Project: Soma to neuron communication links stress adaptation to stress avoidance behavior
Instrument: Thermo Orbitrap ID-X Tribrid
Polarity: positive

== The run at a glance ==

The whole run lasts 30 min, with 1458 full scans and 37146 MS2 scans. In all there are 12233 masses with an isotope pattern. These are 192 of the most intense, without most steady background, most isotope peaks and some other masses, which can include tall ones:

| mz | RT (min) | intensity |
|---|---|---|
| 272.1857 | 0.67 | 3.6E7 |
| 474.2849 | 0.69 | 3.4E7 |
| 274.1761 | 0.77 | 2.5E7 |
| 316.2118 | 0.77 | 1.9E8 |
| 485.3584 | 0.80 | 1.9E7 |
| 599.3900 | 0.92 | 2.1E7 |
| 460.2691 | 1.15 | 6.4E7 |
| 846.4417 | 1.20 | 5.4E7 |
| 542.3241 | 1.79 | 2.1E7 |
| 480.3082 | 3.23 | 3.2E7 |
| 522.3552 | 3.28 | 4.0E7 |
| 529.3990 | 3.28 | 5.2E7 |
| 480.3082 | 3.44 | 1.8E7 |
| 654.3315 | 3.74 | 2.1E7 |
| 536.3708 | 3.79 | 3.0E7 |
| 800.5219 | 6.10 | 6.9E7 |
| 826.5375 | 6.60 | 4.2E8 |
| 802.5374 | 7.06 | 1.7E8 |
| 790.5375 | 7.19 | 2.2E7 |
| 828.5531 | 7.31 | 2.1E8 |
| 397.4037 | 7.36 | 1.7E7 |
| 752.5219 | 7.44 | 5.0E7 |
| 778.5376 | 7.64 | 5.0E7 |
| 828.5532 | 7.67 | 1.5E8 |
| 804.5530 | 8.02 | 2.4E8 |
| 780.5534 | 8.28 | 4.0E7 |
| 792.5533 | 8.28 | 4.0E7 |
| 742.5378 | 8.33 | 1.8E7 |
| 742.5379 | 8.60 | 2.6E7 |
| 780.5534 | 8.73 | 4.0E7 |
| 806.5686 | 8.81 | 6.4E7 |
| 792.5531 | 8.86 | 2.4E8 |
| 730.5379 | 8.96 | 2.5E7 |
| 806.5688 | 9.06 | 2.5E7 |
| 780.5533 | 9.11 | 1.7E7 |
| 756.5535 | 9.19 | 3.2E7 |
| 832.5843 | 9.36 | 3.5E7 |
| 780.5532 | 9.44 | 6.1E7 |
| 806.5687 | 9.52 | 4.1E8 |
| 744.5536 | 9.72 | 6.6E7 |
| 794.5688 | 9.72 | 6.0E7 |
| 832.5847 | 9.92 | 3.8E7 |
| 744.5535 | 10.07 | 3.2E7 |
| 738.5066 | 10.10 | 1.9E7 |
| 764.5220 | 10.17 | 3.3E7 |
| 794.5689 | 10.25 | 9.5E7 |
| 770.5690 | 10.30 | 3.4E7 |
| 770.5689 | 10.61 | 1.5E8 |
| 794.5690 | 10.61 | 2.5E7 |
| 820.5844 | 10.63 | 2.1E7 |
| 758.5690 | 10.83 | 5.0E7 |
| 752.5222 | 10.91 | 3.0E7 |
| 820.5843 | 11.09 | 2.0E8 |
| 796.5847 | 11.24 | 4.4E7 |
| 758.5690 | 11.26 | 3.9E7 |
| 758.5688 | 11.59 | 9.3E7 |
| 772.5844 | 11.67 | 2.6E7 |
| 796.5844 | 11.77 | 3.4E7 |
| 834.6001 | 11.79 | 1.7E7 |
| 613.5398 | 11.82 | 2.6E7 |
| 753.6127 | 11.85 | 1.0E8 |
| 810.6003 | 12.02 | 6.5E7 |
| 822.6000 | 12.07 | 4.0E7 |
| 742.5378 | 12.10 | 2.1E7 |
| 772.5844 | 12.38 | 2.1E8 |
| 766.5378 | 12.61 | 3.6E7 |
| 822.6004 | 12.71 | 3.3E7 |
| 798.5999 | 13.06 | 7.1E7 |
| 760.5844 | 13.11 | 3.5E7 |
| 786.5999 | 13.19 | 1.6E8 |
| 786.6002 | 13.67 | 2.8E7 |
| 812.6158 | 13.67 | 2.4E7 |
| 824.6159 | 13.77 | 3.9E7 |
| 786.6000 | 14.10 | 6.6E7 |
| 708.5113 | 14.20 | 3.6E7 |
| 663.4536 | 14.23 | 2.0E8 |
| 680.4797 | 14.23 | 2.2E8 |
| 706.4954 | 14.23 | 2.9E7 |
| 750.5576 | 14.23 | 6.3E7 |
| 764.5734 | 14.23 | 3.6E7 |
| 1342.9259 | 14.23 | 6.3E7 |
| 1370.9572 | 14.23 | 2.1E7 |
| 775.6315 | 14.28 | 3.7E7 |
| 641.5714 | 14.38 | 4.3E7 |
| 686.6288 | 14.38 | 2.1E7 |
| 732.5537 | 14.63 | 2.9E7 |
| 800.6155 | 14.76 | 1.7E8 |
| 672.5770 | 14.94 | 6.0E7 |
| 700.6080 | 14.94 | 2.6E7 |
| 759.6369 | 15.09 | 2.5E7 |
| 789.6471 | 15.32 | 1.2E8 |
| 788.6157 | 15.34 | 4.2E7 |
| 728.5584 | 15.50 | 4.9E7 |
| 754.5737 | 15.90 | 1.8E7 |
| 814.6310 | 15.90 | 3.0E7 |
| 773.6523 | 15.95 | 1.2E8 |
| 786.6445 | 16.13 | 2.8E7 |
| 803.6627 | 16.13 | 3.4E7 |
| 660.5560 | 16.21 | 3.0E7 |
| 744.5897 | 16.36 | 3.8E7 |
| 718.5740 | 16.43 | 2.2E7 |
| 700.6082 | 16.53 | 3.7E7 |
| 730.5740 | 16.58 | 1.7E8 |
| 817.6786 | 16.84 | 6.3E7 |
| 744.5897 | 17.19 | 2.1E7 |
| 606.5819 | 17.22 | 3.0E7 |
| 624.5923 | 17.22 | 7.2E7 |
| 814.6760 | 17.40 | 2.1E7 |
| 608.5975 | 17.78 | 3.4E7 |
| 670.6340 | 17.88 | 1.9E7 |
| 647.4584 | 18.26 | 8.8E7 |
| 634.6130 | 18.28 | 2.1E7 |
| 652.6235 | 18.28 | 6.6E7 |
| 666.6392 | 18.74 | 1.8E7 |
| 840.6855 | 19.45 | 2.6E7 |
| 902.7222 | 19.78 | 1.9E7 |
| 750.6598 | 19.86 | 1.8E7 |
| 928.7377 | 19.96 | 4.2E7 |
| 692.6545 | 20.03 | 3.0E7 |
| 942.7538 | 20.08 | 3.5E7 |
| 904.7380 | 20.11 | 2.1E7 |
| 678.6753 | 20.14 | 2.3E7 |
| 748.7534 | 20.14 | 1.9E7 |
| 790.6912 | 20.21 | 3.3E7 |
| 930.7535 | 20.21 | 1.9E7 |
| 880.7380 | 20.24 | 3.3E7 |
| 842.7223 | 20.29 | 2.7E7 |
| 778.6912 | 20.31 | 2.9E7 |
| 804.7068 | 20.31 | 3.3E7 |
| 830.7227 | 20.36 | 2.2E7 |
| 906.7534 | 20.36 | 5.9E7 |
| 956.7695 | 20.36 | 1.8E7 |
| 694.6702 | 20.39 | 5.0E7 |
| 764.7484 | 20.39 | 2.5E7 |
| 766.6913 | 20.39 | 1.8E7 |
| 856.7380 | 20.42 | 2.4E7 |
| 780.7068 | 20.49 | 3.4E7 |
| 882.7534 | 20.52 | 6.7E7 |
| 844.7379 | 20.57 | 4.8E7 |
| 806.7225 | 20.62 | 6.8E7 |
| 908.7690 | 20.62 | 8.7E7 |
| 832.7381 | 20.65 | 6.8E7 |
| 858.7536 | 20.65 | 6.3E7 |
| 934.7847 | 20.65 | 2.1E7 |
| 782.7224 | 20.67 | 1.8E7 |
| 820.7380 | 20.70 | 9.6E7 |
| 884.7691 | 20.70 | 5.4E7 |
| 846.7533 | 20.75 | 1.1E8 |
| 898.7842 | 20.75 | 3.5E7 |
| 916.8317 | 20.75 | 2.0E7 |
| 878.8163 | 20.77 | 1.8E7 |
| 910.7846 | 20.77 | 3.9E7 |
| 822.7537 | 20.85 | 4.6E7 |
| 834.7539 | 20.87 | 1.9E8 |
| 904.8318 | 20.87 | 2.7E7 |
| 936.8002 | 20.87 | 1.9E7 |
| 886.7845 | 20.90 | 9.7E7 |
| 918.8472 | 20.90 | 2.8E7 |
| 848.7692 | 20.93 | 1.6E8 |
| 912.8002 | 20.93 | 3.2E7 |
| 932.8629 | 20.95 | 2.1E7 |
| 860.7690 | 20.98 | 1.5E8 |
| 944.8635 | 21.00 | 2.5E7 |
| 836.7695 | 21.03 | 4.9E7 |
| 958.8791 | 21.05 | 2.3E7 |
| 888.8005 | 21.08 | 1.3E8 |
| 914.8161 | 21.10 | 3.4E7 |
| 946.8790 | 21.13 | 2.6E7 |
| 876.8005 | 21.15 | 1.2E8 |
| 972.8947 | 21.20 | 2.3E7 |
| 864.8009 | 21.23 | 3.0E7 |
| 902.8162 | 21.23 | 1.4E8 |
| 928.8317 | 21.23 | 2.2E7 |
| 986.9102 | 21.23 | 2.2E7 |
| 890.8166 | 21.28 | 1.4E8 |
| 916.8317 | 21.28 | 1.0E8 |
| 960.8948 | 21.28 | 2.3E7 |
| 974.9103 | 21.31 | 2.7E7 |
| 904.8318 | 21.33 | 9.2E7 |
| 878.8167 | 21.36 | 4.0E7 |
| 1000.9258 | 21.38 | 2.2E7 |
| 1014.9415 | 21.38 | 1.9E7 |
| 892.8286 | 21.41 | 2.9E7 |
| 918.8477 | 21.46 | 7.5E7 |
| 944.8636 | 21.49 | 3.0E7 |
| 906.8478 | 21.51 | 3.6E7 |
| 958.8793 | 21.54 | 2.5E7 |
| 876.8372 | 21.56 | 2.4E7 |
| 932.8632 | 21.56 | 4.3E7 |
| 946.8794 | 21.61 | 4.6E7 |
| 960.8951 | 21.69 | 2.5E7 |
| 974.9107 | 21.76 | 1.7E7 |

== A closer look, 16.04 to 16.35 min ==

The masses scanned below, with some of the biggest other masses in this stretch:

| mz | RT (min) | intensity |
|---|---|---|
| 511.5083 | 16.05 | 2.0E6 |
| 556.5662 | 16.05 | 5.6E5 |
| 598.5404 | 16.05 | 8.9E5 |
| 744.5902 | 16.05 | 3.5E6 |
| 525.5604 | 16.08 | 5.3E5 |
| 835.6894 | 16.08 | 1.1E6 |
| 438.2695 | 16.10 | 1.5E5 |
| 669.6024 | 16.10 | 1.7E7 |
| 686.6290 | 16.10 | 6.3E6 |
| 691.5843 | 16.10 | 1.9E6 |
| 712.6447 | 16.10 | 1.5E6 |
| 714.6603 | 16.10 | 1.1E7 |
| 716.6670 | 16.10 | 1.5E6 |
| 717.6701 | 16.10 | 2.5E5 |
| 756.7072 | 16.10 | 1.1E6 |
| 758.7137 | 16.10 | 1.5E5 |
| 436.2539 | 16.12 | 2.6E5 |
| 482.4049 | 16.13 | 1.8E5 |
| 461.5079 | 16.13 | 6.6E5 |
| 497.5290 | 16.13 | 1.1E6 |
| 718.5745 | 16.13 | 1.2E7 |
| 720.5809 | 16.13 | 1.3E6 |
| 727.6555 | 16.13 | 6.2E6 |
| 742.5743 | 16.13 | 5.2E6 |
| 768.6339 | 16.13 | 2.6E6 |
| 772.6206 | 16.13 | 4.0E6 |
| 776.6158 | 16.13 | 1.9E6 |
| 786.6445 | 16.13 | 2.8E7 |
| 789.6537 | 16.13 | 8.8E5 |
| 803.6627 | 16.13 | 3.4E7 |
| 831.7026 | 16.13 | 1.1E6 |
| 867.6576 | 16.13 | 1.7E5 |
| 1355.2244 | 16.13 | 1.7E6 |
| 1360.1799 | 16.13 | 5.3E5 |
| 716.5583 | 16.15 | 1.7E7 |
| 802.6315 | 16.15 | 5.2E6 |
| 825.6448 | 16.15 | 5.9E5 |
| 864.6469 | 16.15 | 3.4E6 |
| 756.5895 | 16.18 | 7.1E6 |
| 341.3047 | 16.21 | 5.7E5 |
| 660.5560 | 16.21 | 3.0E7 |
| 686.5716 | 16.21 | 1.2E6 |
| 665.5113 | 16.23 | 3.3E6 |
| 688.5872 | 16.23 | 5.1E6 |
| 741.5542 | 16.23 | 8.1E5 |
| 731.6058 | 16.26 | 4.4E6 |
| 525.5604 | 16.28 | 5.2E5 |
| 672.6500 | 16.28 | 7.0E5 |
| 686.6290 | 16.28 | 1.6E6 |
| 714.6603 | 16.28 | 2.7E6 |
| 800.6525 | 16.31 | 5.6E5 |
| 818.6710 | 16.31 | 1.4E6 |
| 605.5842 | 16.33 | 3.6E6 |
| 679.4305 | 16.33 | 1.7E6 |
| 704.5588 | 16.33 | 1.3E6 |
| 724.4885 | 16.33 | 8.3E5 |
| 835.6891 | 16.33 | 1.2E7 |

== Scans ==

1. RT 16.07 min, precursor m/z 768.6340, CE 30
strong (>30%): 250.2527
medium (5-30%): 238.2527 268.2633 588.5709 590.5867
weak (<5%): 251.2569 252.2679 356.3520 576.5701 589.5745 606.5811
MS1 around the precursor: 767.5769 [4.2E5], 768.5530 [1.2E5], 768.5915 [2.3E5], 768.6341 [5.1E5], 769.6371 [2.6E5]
Likely formula C45H85NO8 ([M+H]+, ion C45H86NO8+). Estimated probability 0.99.
Assigned peaks: 606.5811 = C39H76NO3+; 590.5867 = C39H76NO2+; 588.5709 = C39H74NO2+; 576.5701 = C38H74NO2+; 268.2633 = C17H34NO+; 250.2527 = C17H32N+; 238.2527 = C16H32N+

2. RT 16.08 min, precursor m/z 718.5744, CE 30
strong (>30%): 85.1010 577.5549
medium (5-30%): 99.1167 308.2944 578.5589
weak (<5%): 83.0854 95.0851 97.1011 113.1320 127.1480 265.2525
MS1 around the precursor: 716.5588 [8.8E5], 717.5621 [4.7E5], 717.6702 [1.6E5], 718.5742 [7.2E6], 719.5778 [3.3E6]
Composition C40H81NO7P+; not identified further. Estimated probability 0.99.
Assigned peaks: 577.5549 = C38H73O3+; 308.2944 = C20H38NO+; 113.1320 = C8H17+; 99.1167 = C7H15+; 85.1010 = C6H13+

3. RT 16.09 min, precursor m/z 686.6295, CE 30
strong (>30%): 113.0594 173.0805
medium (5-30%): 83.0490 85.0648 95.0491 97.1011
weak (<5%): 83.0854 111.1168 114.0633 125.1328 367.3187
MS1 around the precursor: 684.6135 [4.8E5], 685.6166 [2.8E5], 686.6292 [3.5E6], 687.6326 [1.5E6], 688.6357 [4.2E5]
Tentative composition C41H84NO6+. Another ion of the same compound would help confirm this. Estimated probability 0.81.
Assigned peaks: 173.0805 = C8H13O4+; 113.0594 = C6H9O2+; 111.1168 = C8H15+; 97.1011 = C7H13+; 95.0491 = C6H7O+; 85.0648 = C5H9O+; 83.0490 = C5H7O+

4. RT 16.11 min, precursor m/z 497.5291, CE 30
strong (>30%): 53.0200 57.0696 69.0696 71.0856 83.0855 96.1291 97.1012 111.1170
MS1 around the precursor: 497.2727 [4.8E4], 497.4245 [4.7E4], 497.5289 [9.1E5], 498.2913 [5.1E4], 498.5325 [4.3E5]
Tentative composition C33H69O2+. Estimated probability 0.64.
Assigned peaks: 111.1170 = C8H15+; 97.1012 = C7H13+; 83.0855 = C6H11+; 71.0856 = C5H11+; 69.0696 = C5H9+; 57.0696 = C4H9+
Candidates for C33H68O2 [M+H]+, with the chance of each: 0.09 tritriacontane-1,33-diol, OCCCCCCCCCCCCCCCCCCCCCCCCCCCCCCCCCO; 0.05 CCCCCCCCCCCCCCCC(O)CCCCCCCCCCCCCCCCCO (in silico); 0.86 other

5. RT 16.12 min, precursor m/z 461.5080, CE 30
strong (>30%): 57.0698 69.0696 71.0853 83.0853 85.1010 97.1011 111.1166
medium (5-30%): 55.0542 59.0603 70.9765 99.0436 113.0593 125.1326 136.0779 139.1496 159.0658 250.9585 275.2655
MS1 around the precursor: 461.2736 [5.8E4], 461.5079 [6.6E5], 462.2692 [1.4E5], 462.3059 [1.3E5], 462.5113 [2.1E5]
Level 4: C33H65+.
Assigned peaks: 125.1326 = C9H17+; 111.1166 = C8H15+; 97.1011 = C7H13+; 85.1010 = C6H13+; 83.0853 = C6H11+; 71.0853 = C5H11+; 69.0696 = C5H9+; 57.0698 = C4H9+; 55.0542 = C4H7+

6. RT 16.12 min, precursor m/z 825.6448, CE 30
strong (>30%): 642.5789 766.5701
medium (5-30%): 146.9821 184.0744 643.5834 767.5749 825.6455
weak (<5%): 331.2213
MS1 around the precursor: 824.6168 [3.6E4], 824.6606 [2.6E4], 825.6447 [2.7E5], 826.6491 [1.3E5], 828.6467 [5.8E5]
Lipid SM 40:1;O3 (C45H91N2O7P, [M+Na]+); chains and positions are not fixed. Estimated probability 0.97.
Assigned peaks: 825.6455 = precursor; 766.5701 = C42H82NNaO7P+ loss of C3H9N; 146.9821 = C2H5NaO4P+

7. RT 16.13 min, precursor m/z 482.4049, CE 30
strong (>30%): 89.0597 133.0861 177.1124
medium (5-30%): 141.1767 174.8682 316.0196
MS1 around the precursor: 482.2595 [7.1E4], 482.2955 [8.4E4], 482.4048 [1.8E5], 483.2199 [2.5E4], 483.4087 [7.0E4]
Likely formula C25H52O7 ([M+NH4]+, ion C25H56NO7+). Estimated probability 0.83.
Candidates for C25H52O7 [M+NH4]+, with the chance of each: 0.27 CCCCCCCCCCCCCOCCOCCOCCOCCOCCOCCO; 0.08 CCCCCCCCCCCC(C)OCCOCCOCCOCCOCCOCCO (in silico); 0.65 other

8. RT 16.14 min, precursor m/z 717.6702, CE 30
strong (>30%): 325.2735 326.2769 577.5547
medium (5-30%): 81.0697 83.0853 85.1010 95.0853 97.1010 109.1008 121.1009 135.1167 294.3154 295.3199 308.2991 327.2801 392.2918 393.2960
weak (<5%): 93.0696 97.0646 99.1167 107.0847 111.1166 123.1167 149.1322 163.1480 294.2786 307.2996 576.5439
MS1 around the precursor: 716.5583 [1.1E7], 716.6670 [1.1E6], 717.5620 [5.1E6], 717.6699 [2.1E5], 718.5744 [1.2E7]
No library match. No formula scored well. Fragments with one fitting formula: 135.1167 C10H15+, 121.1009 C9H13+, 109.1008 C8H13+, 97.1010 C7H13+, 95.0853 C7H11+, 85.1010 C6H13+, 83.0853 C6H11+, 81.0697 C6H9+. The spectrum may be mixed.

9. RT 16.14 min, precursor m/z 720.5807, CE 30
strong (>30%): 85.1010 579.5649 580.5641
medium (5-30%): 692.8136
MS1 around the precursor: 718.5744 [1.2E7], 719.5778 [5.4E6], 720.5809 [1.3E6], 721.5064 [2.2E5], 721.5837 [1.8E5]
A weak lead: PE O-35:1, C40H80NO7P, [M+H]+. The selected precursor is its M+2 isotope peak. Estimated probability 0.68.

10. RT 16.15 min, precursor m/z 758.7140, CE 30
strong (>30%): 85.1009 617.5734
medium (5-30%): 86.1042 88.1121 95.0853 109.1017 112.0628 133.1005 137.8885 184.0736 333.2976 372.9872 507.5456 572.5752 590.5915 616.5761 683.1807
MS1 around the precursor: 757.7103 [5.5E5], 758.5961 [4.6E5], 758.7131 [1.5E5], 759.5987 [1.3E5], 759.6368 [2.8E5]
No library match. Formula candidates: C48H92N3O3+, score 0.12. Fragments with one fitting formula: 133.1005 C10H13+, 95.0853 C7H11+, 88.1121 C5H14N+, 85.1009 C6H13+. The spectrum may be mixed.

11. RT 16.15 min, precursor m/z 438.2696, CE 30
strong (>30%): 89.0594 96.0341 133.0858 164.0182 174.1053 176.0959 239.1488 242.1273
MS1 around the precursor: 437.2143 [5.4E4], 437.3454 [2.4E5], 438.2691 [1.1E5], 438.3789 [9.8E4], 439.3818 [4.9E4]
Tentative composition C20H40NO9+. The call may need more than this one scan. Estimated probability 0.75. The spectrum may be mixed.
Assigned peaks: 239.1488 = C10H23O6+; 164.0182 = C4H6NO6+; 133.0858 = C6H13O3+; 89.0594 = C4H9O2+

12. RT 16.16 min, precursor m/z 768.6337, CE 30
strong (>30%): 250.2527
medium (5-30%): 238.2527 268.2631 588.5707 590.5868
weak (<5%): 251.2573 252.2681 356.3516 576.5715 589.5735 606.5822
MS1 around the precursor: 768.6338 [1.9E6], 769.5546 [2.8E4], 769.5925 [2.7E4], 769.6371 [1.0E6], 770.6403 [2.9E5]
Likely formula C45H85NO8 ([M+H]+, ion C45H86NO8+). Estimated probability 0.99.
Assigned peaks: 606.5822 = C39H76NO3+; 590.5868 = C39H76NO2+; 588.5707 = C39H74NO2+; 576.5715 = C38H74NO2+; 268.2631 = C17H34NO+; 250.2527 = C17H32N+; 238.2527 = C16H32N+

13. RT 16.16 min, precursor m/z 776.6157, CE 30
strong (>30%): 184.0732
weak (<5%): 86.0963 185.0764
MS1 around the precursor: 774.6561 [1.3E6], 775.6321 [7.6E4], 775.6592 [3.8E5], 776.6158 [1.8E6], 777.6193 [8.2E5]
Lipid PC 35:0 (C43H86NO8P, [M+H]+); chains and positions are not fixed. Estimated probability 1.00.
Assigned peaks: 184.0732 = C5H15NO4P+

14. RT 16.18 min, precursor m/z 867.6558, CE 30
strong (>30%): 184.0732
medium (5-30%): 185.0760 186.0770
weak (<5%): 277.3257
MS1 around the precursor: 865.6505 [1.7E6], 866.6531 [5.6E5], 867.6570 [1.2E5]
Tentative composition C49H92N2O8P+. Estimated probability 0.54.
Assigned peaks: 184.0732 = C5H15NO4P+

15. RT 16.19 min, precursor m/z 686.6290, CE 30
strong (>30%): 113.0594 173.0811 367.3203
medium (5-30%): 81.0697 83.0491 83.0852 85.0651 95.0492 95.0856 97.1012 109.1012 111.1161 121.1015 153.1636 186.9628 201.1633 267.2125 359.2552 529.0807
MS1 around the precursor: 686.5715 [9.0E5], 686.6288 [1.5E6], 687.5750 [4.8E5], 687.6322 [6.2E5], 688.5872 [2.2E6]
Tentative composition C41H84NO6+. Estimated probability 0.55.
Assigned peaks: 367.3203 = C23H43O3+; 201.1633 = C15H21+; 173.0811 = C8H13O4+; 153.1636 = C11H21+; 121.1015 = C9H13+; 113.0594 = C6H9O2+; 111.1161 = C8H15+; 109.1012 = C8H13+; 97.1012 = C7H13+; 95.0856 = C7H11+; 95.0492 = C6H7O+; 85.0651 = C5H9O+; 83.0852 = C6H11+; 83.0491 = C5H7O+; 81.0697 = C6H9+

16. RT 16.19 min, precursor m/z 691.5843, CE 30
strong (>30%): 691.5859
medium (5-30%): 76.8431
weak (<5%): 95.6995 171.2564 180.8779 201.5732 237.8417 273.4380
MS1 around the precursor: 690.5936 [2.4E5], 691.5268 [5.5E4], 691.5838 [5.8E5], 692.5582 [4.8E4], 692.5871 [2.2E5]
Elutes with scan 3, and the two masses fit one molecule, C41H80O6, as [M+NH4]+ there and [M+Na]+ here. The ion is then C41H80NaO6+.

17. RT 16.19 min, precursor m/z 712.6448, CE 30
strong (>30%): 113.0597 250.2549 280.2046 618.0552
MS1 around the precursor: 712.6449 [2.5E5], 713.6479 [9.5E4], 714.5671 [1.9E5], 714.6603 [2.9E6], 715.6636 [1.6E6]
Tentative composition C43H86NO6+. Estimated probability 0.86.
Assigned peaks: 280.2046 = C20H26N+; 113.0597 = C6H9O2+

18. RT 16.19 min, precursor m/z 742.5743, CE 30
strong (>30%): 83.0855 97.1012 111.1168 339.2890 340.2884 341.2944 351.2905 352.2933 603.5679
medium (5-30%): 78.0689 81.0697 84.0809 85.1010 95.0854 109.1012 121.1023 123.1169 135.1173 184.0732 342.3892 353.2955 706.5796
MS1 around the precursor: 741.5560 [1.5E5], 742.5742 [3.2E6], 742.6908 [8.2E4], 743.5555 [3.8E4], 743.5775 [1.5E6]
Tentative composition C42H81NO7P+. Estimated probability 0.82.
Assigned peaks: 351.2905 = C25H37N+•; 339.2890 = C21H39O3+; 184.0732 = C5H15NO4P+; 135.1173 = C10H15+; 123.1169 = C9H15+; 111.1168 = C8H15+; 109.1012 = C8H13+; 97.1012 = C7H13+; 95.0854 = C7H11+; 85.1010 = C6H13+; 84.0809 = C5H10N+; 83.0855 = C6H11+; 81.0697 = C6H9+

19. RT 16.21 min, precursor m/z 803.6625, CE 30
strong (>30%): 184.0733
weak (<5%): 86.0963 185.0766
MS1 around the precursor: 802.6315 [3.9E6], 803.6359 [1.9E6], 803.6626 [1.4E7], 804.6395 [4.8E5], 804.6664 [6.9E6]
Elutes with scan 6, and together they fit one molecule, C45H91N2O7P, as [M+Na]+ there and [M+H]+ here. That would make the ion C45H92N2O7P+.
Assigned peaks: 184.0733 = C5H15NO4P+

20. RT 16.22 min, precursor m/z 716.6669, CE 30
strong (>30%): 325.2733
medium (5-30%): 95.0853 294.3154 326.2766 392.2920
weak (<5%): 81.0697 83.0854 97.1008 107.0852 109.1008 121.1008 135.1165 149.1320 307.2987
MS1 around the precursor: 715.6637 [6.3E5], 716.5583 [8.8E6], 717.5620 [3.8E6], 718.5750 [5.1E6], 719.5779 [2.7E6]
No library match. Formula candidates: C43H91NO4P+, score 0.12. Fragments with one fitting formula: 95.0853 C7H11+. The spectrum may be mixed.

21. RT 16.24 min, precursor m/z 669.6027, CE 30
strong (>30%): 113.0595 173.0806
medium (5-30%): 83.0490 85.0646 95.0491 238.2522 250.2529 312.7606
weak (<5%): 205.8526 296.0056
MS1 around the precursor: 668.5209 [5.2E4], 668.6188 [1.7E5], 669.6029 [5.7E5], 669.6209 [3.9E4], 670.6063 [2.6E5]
Comes out with scan 3, and the two masses fit one molecule, C41H80O6, as [M+NH4]+ there and [M+H]+ here. So this ion is probably C41H81O6+.
Assigned peaks: 173.0806 = C8H13O4+; 113.0595 = C6H9O2+; 95.0491 = C6H7O+; 85.0646 = C5H9O+; 83.0490 = C5H7O+

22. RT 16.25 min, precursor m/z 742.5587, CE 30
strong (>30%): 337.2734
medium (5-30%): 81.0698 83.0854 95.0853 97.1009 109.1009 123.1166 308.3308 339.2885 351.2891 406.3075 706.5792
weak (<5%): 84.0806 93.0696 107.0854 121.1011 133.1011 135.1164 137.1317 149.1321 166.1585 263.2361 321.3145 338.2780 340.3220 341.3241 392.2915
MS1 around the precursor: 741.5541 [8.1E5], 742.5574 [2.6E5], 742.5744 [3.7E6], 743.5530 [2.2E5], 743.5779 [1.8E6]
Tentative composition C43H77NNaO7+. Another ion of the same compound would help confirm this. Estimated probability 0.67. The spectrum may be mixed.
Assigned peaks: 406.3075 = C26H41NNaO+; 351.2891 = C22H39O3+; 339.2885 = C21H39O3+; 337.2734 = C21H37O3+; 321.3145 = C22H41O+; 308.3308 = C21H42N+; 123.1166 = C9H15+; 109.1009 = C8H13+; 97.1009 = C7H13+; 95.0853 = C7H11+; 83.0854 = C6H11+; 81.0698 = C6H9+

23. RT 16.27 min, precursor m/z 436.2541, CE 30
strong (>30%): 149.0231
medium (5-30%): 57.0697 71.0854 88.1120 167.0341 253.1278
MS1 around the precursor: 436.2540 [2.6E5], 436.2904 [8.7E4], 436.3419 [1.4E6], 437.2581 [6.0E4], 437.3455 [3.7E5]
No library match. No formula scored well. Fragments with one fitting formula: 88.1120 C5H14N+, 71.0854 C5H11+, 57.0697 C4H9+. The spectrum may be mixed.

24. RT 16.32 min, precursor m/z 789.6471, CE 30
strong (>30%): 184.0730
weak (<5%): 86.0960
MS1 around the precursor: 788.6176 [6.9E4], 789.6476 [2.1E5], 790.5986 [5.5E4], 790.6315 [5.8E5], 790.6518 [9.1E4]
Tentative composition C44H90N2O7P+. Estimated probability 0.78.
Assigned peaks: 184.0730 = C5H15NO4P+

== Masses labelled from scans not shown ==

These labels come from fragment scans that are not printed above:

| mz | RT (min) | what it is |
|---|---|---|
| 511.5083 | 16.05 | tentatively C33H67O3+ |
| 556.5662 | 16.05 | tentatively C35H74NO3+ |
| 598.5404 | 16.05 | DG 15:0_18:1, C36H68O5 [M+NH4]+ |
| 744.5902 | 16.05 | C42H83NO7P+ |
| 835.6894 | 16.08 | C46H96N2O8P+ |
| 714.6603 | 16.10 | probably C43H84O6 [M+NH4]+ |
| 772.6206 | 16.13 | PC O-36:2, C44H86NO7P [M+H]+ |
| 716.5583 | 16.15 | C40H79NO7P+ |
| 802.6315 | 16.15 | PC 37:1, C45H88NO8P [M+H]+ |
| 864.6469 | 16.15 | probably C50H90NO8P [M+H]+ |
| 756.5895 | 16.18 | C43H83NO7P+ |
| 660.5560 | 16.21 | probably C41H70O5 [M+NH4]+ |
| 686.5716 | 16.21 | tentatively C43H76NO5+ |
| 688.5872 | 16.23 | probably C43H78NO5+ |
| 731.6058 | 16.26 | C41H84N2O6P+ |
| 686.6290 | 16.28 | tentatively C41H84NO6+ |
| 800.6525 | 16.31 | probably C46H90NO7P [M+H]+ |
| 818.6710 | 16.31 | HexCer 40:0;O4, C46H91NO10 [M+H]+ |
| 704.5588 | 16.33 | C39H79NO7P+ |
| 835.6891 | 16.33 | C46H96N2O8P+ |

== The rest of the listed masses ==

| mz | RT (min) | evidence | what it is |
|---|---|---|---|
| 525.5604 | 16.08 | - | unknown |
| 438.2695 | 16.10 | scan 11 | tentatively C20H40NO9+ (the spectrum may be mixed) |
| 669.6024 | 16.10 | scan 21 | probably C41H80O6 [M+H]+ |
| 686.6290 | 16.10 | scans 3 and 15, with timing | probably [M+NH4]+ of the molecule that gives 669.6024 (C41H80O6) |
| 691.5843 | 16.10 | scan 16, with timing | probably [M+Na]+ of the molecule that gives 669.6024 (C41H80O6) |
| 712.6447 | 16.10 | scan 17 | tentatively C43H86NO6+ |
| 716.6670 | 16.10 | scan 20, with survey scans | probably an isotope peak of 714.6603 |
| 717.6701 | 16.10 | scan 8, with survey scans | probably an isotope peak of 714.6603 |
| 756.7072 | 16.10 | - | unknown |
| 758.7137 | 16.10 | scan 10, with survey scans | probably an isotope peak of 756.7072 |
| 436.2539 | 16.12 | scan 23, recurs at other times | unknown (perhaps background, or a peak's tail) |
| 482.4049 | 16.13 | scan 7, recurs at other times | probably C25H52O7 [M+NH4]+ (perhaps background, or a peak's tail) |
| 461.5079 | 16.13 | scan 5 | C33H65+ |
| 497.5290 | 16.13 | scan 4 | tentatively C33H69O2+ |
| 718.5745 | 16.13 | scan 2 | C40H81NO7P+ |
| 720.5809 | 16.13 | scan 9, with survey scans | probably an isotope peak of 718.5745 |
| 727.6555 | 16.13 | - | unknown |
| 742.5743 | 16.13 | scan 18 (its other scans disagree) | tentatively C42H81NO7P+ |
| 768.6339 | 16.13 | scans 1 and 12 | probably C45H85NO8 [M+H]+ |
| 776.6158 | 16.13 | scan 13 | PC 35:0, C43H86NO8P [M+H]+ |
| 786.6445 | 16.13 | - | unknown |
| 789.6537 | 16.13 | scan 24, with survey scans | probably an isotope peak of 786.6445, and not the ion that its scan alone suggests |
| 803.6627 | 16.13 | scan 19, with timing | probably [M+H]+ of the molecule that gives 825.6448 (SM 40:1;O3) |
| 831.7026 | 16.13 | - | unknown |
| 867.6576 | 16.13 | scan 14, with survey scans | probably an isotope peak of 864.6469, and not the ion that its scan alone suggests |
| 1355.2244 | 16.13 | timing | probably [2M+NH4]+ of the molecule that gives 669.6024 (C41H80O6) |
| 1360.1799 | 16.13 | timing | probably [2M+Na]+ of the molecule that gives 669.6024 (C41H80O6) |
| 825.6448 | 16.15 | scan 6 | SM 40:1;O3, C45H91N2O7P [M+Na]+ |
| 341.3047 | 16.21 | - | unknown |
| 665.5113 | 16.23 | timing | probably [M+Na]+ of the molecule that gives 660.5560 (C41H70O5) |
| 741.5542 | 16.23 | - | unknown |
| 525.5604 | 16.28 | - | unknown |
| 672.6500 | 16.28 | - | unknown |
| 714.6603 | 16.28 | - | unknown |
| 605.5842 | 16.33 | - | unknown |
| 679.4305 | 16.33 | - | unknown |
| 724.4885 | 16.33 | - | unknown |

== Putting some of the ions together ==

- At 16.10 min, 5 masses probably come from one molecule, C41H80O6: 669.6024 [M+H]+, 691.5843 [M+Na]+, 686.6290 [M+NH4]+, 1360.1799 [2M+Na]+ and 1355.2244 [2M+NH4]+.
- At 16.15 min, 2 masses probably come from one molecule, SM 40:1;O3 (C45H91N2O7P): 825.6448 [M+Na]+ and 803.6627 [M+H]+.
- At 16.21 min, 2 masses probably come from one molecule, C41H70O5: 660.5560 [M+NH4]+ and 665.5113 [M+Na]+.